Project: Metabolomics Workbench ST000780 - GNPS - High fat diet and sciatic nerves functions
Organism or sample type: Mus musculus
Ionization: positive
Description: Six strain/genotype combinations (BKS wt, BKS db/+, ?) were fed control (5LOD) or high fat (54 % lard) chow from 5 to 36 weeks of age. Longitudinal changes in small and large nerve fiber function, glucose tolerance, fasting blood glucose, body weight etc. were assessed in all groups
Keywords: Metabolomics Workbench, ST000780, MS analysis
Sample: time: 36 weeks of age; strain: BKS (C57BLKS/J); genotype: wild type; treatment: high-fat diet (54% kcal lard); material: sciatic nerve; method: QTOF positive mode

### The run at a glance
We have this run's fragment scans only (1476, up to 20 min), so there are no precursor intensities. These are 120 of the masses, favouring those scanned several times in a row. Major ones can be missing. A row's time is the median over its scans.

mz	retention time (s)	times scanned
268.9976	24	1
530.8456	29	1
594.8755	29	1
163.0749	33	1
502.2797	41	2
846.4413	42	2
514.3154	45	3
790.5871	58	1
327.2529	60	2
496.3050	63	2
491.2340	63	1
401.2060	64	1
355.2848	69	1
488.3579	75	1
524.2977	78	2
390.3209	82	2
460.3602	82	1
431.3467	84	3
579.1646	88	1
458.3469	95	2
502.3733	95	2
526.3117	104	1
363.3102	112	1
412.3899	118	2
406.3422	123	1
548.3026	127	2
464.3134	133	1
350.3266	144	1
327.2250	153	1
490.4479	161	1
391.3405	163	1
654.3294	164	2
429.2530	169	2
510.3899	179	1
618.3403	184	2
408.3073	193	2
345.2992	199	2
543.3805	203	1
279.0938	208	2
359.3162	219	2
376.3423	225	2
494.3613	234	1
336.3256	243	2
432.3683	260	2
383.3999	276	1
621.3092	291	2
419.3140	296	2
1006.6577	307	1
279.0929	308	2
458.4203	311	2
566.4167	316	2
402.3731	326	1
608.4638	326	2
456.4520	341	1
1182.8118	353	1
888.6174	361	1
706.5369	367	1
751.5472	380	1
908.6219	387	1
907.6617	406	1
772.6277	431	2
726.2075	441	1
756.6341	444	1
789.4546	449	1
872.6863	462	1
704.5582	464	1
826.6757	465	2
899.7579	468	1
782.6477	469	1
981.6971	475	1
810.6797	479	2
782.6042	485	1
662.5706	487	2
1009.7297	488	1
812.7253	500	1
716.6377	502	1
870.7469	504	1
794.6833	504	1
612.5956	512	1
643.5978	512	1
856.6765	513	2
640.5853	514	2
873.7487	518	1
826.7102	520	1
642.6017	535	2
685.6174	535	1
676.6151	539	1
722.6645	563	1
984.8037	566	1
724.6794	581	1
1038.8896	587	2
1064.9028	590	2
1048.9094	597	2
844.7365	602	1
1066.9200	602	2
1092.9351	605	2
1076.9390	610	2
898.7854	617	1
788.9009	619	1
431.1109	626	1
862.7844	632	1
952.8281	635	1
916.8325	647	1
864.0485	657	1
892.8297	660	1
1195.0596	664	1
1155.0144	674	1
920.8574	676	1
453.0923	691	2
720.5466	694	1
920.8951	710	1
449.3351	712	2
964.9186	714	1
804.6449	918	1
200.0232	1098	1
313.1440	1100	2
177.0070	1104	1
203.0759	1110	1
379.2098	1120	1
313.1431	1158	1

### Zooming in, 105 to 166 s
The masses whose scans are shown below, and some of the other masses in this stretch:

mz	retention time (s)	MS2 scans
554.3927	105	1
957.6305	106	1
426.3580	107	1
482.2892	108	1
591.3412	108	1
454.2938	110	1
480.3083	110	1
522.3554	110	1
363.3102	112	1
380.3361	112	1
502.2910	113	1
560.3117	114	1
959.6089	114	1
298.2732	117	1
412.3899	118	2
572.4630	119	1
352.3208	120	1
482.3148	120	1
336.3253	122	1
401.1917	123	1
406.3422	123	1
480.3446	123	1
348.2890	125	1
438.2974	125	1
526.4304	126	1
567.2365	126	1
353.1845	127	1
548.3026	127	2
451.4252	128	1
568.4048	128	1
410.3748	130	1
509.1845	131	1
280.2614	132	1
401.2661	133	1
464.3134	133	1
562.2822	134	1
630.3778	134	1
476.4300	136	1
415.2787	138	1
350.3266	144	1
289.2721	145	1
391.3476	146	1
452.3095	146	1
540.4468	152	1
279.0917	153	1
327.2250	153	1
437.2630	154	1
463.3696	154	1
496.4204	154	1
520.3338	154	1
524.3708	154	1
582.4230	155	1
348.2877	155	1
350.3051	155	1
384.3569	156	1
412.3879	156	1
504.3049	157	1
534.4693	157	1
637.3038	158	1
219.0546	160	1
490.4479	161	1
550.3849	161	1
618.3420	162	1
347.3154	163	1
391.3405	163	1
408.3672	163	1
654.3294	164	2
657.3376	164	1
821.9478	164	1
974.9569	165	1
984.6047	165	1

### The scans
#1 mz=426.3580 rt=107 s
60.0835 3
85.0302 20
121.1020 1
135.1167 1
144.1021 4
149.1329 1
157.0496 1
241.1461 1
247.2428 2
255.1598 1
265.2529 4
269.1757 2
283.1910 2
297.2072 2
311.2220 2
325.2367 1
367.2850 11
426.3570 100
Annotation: CAR 18:1, C25H47NO4, [M+H]+ (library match). (acylcarnitine).
Assigned peaks: 121.1020 = C9H13+ | 135.1167 = C10H15+ | 144.1021 = C7H14NO2+ | 157.0496 = C7H9O4+ | 247.2428 = C18H31+ | 255.1598 = C14H23O4+ | 265.2529 = C18H33O+ | 269.1757 = C15H25O4+ | 283.1910 = C16H27O4+ | 297.2072 = C17H29O4+ | 311.2220 = C18H31O4+ | 367.2850 = C22H39O4+ (C3H9N lost) | 426.3570 = C25H48NO4+ (precursor)

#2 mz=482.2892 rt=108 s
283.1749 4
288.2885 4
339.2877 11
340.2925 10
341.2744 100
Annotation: Best ion formula, uncertain: C22H45NO8P+. This scan alone may not settle the call.

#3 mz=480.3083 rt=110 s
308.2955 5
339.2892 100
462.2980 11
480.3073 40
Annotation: LPE 18:1, C23H46NO7P, [M+H]+; lysophosphatidylethanolamine by its class-specific fragments.
Assigned peaks: 308.2955 = C20H38NO+ | 339.2892 = C21H39O3+ | 462.2980 = C23H45NO6P+ (H2O lost) | 480.3073 = C23H47NO7P+ (precursor)

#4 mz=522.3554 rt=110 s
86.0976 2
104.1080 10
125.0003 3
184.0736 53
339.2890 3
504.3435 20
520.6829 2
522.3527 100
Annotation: [M+H]+ of LPC 18:1, C26H52NO7P (rule-based lipid annotation). The chain is known only by its carbons and double bonds.
Assigned peaks: 86.0976 = C5H12N+ | 104.1080 = C5H14NO+ | 125.0003 = C2H6O4P+ | 184.0736 = C5H15NO4P+ | 339.2890 = C21H39O3+ | 504.3435 = C26H51NO6P+ (H2O lost) | 522.3527 = C26H53NO7P+ (precursor)

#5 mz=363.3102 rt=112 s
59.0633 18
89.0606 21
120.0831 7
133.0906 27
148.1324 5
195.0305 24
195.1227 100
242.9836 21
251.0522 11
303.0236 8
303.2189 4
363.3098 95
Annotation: Ion C20H43O5+, likely [M+H]+ of C20H42O5; structure open. This scan alone may not settle the call. Confidence 0.89.
Ranked candidates for C20H42O5 [M+H]+: 0.36 3,6,9,12-Tetraoxatetracosan-1-ol, CCCCCCCCCCCCOCCOCCOCCOCCO | 0.03 2-[2-[2-[2-(3-methylundecoxy)ethoxy]ethoxy]ethoxy]ethanol, CCCCCCCCC(C)CCOCCOCCOCCOCCO | 0.03 2-[2-[2-[2-(2-methylundecoxy)ethoxy]ethoxy]ethoxy]ethanol, CCCCCCCCCC(C)COCCOCCOCCOCCO | 0.58 not listed
Assigned peaks: 195.1227 = C8H19O5+ | 363.3098 = C20H43O5+ (precursor)

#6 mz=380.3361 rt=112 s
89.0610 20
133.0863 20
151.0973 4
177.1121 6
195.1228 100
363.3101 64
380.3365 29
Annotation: Comes out with scan 5, and together they fit one molecule, C20H42O5, as [M+H]+ there and [M+NH4]+ here. [M+NH4]+ of C20H42O5; probably 3,6,9,12-Tetraoxatetracosan-1-ol, CCCCCCCCCCCCOCCOCCOCCOCCO or a near isomer. Confidence 0.79. Likely class: Organooxygen compounds.
Assigned peaks: 151.0973 = C6H15O4+ | 195.1228 = C8H19O5+ | 363.3101 = C20H43O5+ (NH3 lost) | 380.3365 = C20H46NO5+ (precursor)

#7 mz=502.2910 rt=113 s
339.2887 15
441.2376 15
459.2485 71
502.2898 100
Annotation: Appears at about the same time as scan 3, and the two masses fit one molecule, C23H46NO7P, as [M+H]+ there and [M+Na]+ here. LPE 18:1, C23H46NO7P, [M+Na]+ (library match). Belongs to lysophosphatidylethanolamine.
Assigned peaks: 441.2376 = C21H39NaO6P+ (C2H7NO lost) | 459.2485 = C21H41NaO7P+ (C2H5N lost) | 502.2898 = C23H46NNaO7P+ (precursor)

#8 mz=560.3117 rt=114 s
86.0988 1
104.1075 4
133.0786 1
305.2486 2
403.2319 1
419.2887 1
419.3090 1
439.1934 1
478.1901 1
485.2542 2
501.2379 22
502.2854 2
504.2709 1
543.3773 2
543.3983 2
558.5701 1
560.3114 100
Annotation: Comes out with scan 4, and the two masses fit one molecule, C26H52NO7P, as [M+H]+ there and [M+K]+ here. Likely the lipid LPC 18:1 (C26H52NO7P, [M+K]+). Confidence 0.73.
Assigned peaks: 104.1075 = C5H14NO+ | 305.2486 = C20H33O2+ | 501.2379 = C23H43KO7P+ (C3H9N lost) | 560.3114 = C26H52KNO7P+ (precursor)

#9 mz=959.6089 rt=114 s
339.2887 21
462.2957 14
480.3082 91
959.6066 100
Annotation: Comes out with scan 3, and together they fit one molecule, C23H46NO7P, as [M+H]+ there and [2M+H]+ here. So this ion is probably C46H93N2O14P2+.
Assigned peaks: 339.2887 = C21H39O3+ | 959.6066 = C46H93N2O14P2+ (precursor)

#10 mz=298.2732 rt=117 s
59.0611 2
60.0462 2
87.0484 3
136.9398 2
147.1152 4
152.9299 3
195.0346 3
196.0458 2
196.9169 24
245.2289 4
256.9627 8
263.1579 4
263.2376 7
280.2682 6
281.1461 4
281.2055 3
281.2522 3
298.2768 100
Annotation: Composition C18H36NO2+; not identified further.

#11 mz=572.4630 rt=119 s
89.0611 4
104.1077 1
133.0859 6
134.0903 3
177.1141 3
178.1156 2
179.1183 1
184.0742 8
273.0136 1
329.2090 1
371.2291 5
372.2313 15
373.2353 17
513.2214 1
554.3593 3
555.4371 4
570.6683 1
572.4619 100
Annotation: Losses from the precursor: NH3 to 555.4371. Fragments with one fitting formula: 104.1077 C5H14NO+, 89.0611 C4H9O2+. Possible markers: 89.0611 (polyethylene glycol unit).

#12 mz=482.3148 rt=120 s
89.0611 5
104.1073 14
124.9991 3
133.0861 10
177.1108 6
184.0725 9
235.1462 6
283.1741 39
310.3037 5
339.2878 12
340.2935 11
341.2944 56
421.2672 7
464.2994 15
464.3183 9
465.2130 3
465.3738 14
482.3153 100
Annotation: Fragments with one fitting formula: 104.1073 C5H14NO+, 89.0611 C4H9O2+. Possible markers: 104.1073 (choline).

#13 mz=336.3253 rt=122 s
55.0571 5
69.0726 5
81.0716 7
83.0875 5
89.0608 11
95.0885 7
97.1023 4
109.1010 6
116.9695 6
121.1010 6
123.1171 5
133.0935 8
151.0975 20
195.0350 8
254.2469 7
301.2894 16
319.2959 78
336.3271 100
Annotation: Best ion formula, uncertain: C22H42NO+.

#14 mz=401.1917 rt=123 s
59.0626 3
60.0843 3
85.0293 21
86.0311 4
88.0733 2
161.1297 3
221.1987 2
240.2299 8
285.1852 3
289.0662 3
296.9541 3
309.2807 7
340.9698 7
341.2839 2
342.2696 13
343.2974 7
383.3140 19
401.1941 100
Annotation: Fragments with one fitting formula: 85.0293 C4H5O2+.

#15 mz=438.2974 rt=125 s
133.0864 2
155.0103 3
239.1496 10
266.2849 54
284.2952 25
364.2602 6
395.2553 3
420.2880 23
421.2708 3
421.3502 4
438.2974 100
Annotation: Tentative: LPE O-16:1 (C21H44NO6P, [M+H]+). Belongs to ether lysophosphatidylethanolamine.
Assigned peaks: 155.0103 = C3H8O5P+ | 266.2849 = C18H36N+ | 284.2952 = C18H38NO+ | 364.2602 = C18H39NO4P+ (C3H6O2 lost) | 420.2880 = C21H43NO5P+ (H2O lost) | 438.2974 = C21H45NO6P+ (precursor)

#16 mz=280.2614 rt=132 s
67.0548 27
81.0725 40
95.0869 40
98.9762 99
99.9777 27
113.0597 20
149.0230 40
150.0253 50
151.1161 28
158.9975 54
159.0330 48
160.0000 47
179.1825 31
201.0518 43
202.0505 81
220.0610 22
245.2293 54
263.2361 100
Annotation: Best ion formula, uncertain: C18H34NO+.

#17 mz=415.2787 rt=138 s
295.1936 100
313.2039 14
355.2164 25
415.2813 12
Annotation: Best ion formula, uncertain: C21H44KO5+. This ion alone may not settle the call. Much of the strong signal is not assigned to this ion.

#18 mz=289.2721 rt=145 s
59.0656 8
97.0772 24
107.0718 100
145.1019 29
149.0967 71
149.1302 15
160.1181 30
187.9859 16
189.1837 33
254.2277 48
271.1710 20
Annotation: Best ion formula, uncertain: C17H37O3+. This scan alone may not settle the call.

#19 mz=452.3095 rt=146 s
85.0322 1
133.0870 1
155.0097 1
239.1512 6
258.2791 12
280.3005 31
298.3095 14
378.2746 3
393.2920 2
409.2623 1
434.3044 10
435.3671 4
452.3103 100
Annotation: Formula candidates: C24H42N3O5+ 0.13. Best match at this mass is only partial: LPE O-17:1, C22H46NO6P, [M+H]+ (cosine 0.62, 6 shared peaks).

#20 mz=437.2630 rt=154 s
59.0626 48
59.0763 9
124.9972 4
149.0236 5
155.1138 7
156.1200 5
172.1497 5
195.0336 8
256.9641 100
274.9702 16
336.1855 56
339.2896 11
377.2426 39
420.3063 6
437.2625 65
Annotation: Losses from the precursor: C2H4O2 to 377.2426, H3PO4 to 339.2896.

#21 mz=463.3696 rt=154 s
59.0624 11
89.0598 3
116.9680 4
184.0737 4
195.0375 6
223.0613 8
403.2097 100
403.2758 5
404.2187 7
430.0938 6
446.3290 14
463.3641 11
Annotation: Best ion formula, uncertain: C24H51N2O6+. This ion alone may not settle the call. Much of the strong signal is not assigned to this ion.

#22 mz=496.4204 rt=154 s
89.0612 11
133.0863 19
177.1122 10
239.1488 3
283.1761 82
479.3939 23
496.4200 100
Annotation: Ion C26H58NO7+, likely [M+NH4]+ of C26H54O7; structure open. Confidence 0.99. Likely class: Organooxygen compounds.
Assigned peaks: 283.1761 = C12H27O7+ | 479.3939 = C26H55O7+ (NH3 lost) | 496.4200 = C26H58NO7+ (precursor)

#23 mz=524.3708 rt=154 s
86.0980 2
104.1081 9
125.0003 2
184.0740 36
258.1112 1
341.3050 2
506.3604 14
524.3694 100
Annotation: Level 3: LPC 18:0 | C26H54NO7P | [M+H]+.
Assigned peaks: 104.1081 = C5H14NO+ | 125.0003 = C2H6O4P+ | 184.0740 = C5H15NO4P+ | 341.3050 = C21H41O3+ | 506.3604 = C26H53NO6P+ (H2O lost) | 524.3694 = C26H55NO7P+ (precursor)

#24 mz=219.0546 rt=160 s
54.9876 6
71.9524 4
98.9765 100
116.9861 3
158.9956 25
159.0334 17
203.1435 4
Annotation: Reads as metal adduct ion. Confidence 0.60.

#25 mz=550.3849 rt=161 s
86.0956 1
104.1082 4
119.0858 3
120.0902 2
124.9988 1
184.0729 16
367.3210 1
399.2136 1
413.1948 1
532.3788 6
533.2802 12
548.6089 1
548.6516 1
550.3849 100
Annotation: Level 3: LPC 20:1 | C28H56NO7P | [M+H]+.
Assigned peaks: 104.1082 = C5H14NO+ | 119.0858 = C9H11+ | 184.0729 = C5H15NO4P+ | 367.3210 = C23H43O3+ | 532.3788 = C28H55NO6P+ (H2O lost) | 550.3849 = C28H57NO7P+ (precursor)

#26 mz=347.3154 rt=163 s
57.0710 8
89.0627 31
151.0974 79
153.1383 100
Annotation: Best ion formula, uncertain: C20H43O4+. This ion alone may not settle the call.

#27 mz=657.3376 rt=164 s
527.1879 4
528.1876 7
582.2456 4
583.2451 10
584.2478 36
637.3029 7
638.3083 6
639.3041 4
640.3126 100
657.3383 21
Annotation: Losses from the precursor: NH3 to 640.3126. Formula candidates: C35H49N2O10+ 0.29.

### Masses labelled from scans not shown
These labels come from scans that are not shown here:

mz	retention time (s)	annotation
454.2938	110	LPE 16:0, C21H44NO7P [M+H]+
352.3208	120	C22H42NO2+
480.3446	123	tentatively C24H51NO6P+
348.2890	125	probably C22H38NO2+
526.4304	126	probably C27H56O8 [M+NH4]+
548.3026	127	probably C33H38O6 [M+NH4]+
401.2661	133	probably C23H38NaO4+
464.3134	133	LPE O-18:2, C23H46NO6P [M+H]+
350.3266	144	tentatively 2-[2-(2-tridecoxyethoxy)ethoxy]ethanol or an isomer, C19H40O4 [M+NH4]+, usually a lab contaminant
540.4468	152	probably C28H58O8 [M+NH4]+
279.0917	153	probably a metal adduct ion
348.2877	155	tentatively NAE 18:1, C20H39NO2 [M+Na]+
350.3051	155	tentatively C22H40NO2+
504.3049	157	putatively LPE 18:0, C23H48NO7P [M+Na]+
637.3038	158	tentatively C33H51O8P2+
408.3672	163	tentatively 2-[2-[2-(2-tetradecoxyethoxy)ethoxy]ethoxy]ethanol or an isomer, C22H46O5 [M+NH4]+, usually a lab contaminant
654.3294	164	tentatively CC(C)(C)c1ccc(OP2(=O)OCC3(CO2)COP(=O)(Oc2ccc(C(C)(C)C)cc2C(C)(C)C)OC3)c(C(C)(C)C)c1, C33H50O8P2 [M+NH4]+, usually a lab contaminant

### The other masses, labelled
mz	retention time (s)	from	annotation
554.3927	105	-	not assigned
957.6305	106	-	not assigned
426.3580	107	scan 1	putatively CAR 18:1, C25H47NO4 [M+H]+
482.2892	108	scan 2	tentatively C22H45NO8P+
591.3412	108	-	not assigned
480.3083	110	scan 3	LPE 18:1, C23H46NO7P [M+H]+
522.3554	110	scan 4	LPC 18:1, C26H52NO7P [M+H]+
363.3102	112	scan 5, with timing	probably [M+H]+ of the molecule that gives 380.3361 (likely 3,6,9,12-Tetraoxatetracosan-1-ol or an isomer), usually a lab contaminant
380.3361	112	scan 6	likely 3,6,9,12-Tetraoxatetracosan-1-ol or an isomer, C20H42O5 [M+NH4]+, usually a lab contaminant
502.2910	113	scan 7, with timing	probably [M+Na]+ of the molecule that gives 480.3083 (LPE 18:1)
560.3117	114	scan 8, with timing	probably [M+K]+ of the molecule that gives 522.3554 (LPC 18:1)
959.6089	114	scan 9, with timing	probably [2M+H]+ of the molecule that gives 480.3083 (LPE 18:1)
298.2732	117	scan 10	probably C18H36NO2+
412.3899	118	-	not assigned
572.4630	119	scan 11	not assigned
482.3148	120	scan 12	not assigned
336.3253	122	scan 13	tentatively C22H42NO+
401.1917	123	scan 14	not assigned
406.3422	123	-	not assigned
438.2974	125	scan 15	tentatively LPE O-16:1 or an isomer, C21H44NO6P [M+H]+
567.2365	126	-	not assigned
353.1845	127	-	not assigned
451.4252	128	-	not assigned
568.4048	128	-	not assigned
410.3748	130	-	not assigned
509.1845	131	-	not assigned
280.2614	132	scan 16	tentatively C18H34NO+
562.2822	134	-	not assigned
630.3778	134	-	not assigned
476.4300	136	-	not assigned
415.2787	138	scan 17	tentatively C21H44KO5+ (the spectrum may be mixed)
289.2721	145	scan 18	tentatively C17H37O3+
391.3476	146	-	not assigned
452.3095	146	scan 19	not assigned
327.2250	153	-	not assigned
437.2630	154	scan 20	not assigned
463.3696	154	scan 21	tentatively C24H51N2O6+ (the spectrum may be mixed)
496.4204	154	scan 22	probably C26H54O7 [M+NH4]+
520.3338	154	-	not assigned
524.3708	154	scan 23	LPC 18:0, C26H54NO7P [M+H]+
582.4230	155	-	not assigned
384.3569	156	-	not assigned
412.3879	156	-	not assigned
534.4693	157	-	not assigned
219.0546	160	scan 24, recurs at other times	probably a metal adduct ion (perhaps background, or a peak's tail)
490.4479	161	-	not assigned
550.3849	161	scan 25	LPC 20:1, C28H56NO7P [M+H]+
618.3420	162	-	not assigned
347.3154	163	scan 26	tentatively C20H43O4+
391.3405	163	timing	probably [M+H]+ of the molecule that gives 408.3672 (C22H46O5), usually a lab contaminant
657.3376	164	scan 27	not assigned
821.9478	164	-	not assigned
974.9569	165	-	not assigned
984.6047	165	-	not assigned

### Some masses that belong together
- At 110 s, 3 masses probably come from one molecule, LPE 18:1 (C23H46NO7P): 480.3083 [M+H]+, 502.2910 [M+Na]+ and 959.6089 [2M+H]+.
- At 110 s, 2 masses probably come from one molecule, LPC 18:1 (C26H52NO7P): 522.3554 [M+H]+ and 560.3117 [M+K]+.
- At 112 s, 2 masses probably come from one molecule, likely 3,6,9,12-Tetraoxatetracosan-1-ol or an isomer (C20H42O5), usually a lab contaminant: 380.3361 [M+NH4]+ and 363.3102 [M+H]+.
- At 163 s, 2 masses probably come from one molecule, tentatively 2-[2-[2-(2-tetradecoxyethoxy)ethoxy]ethoxy]ethanol or an isomer (C22H46O5), usually a lab contaminant: 408.3672 [M+NH4]+ and 391.3405 [M+H]+.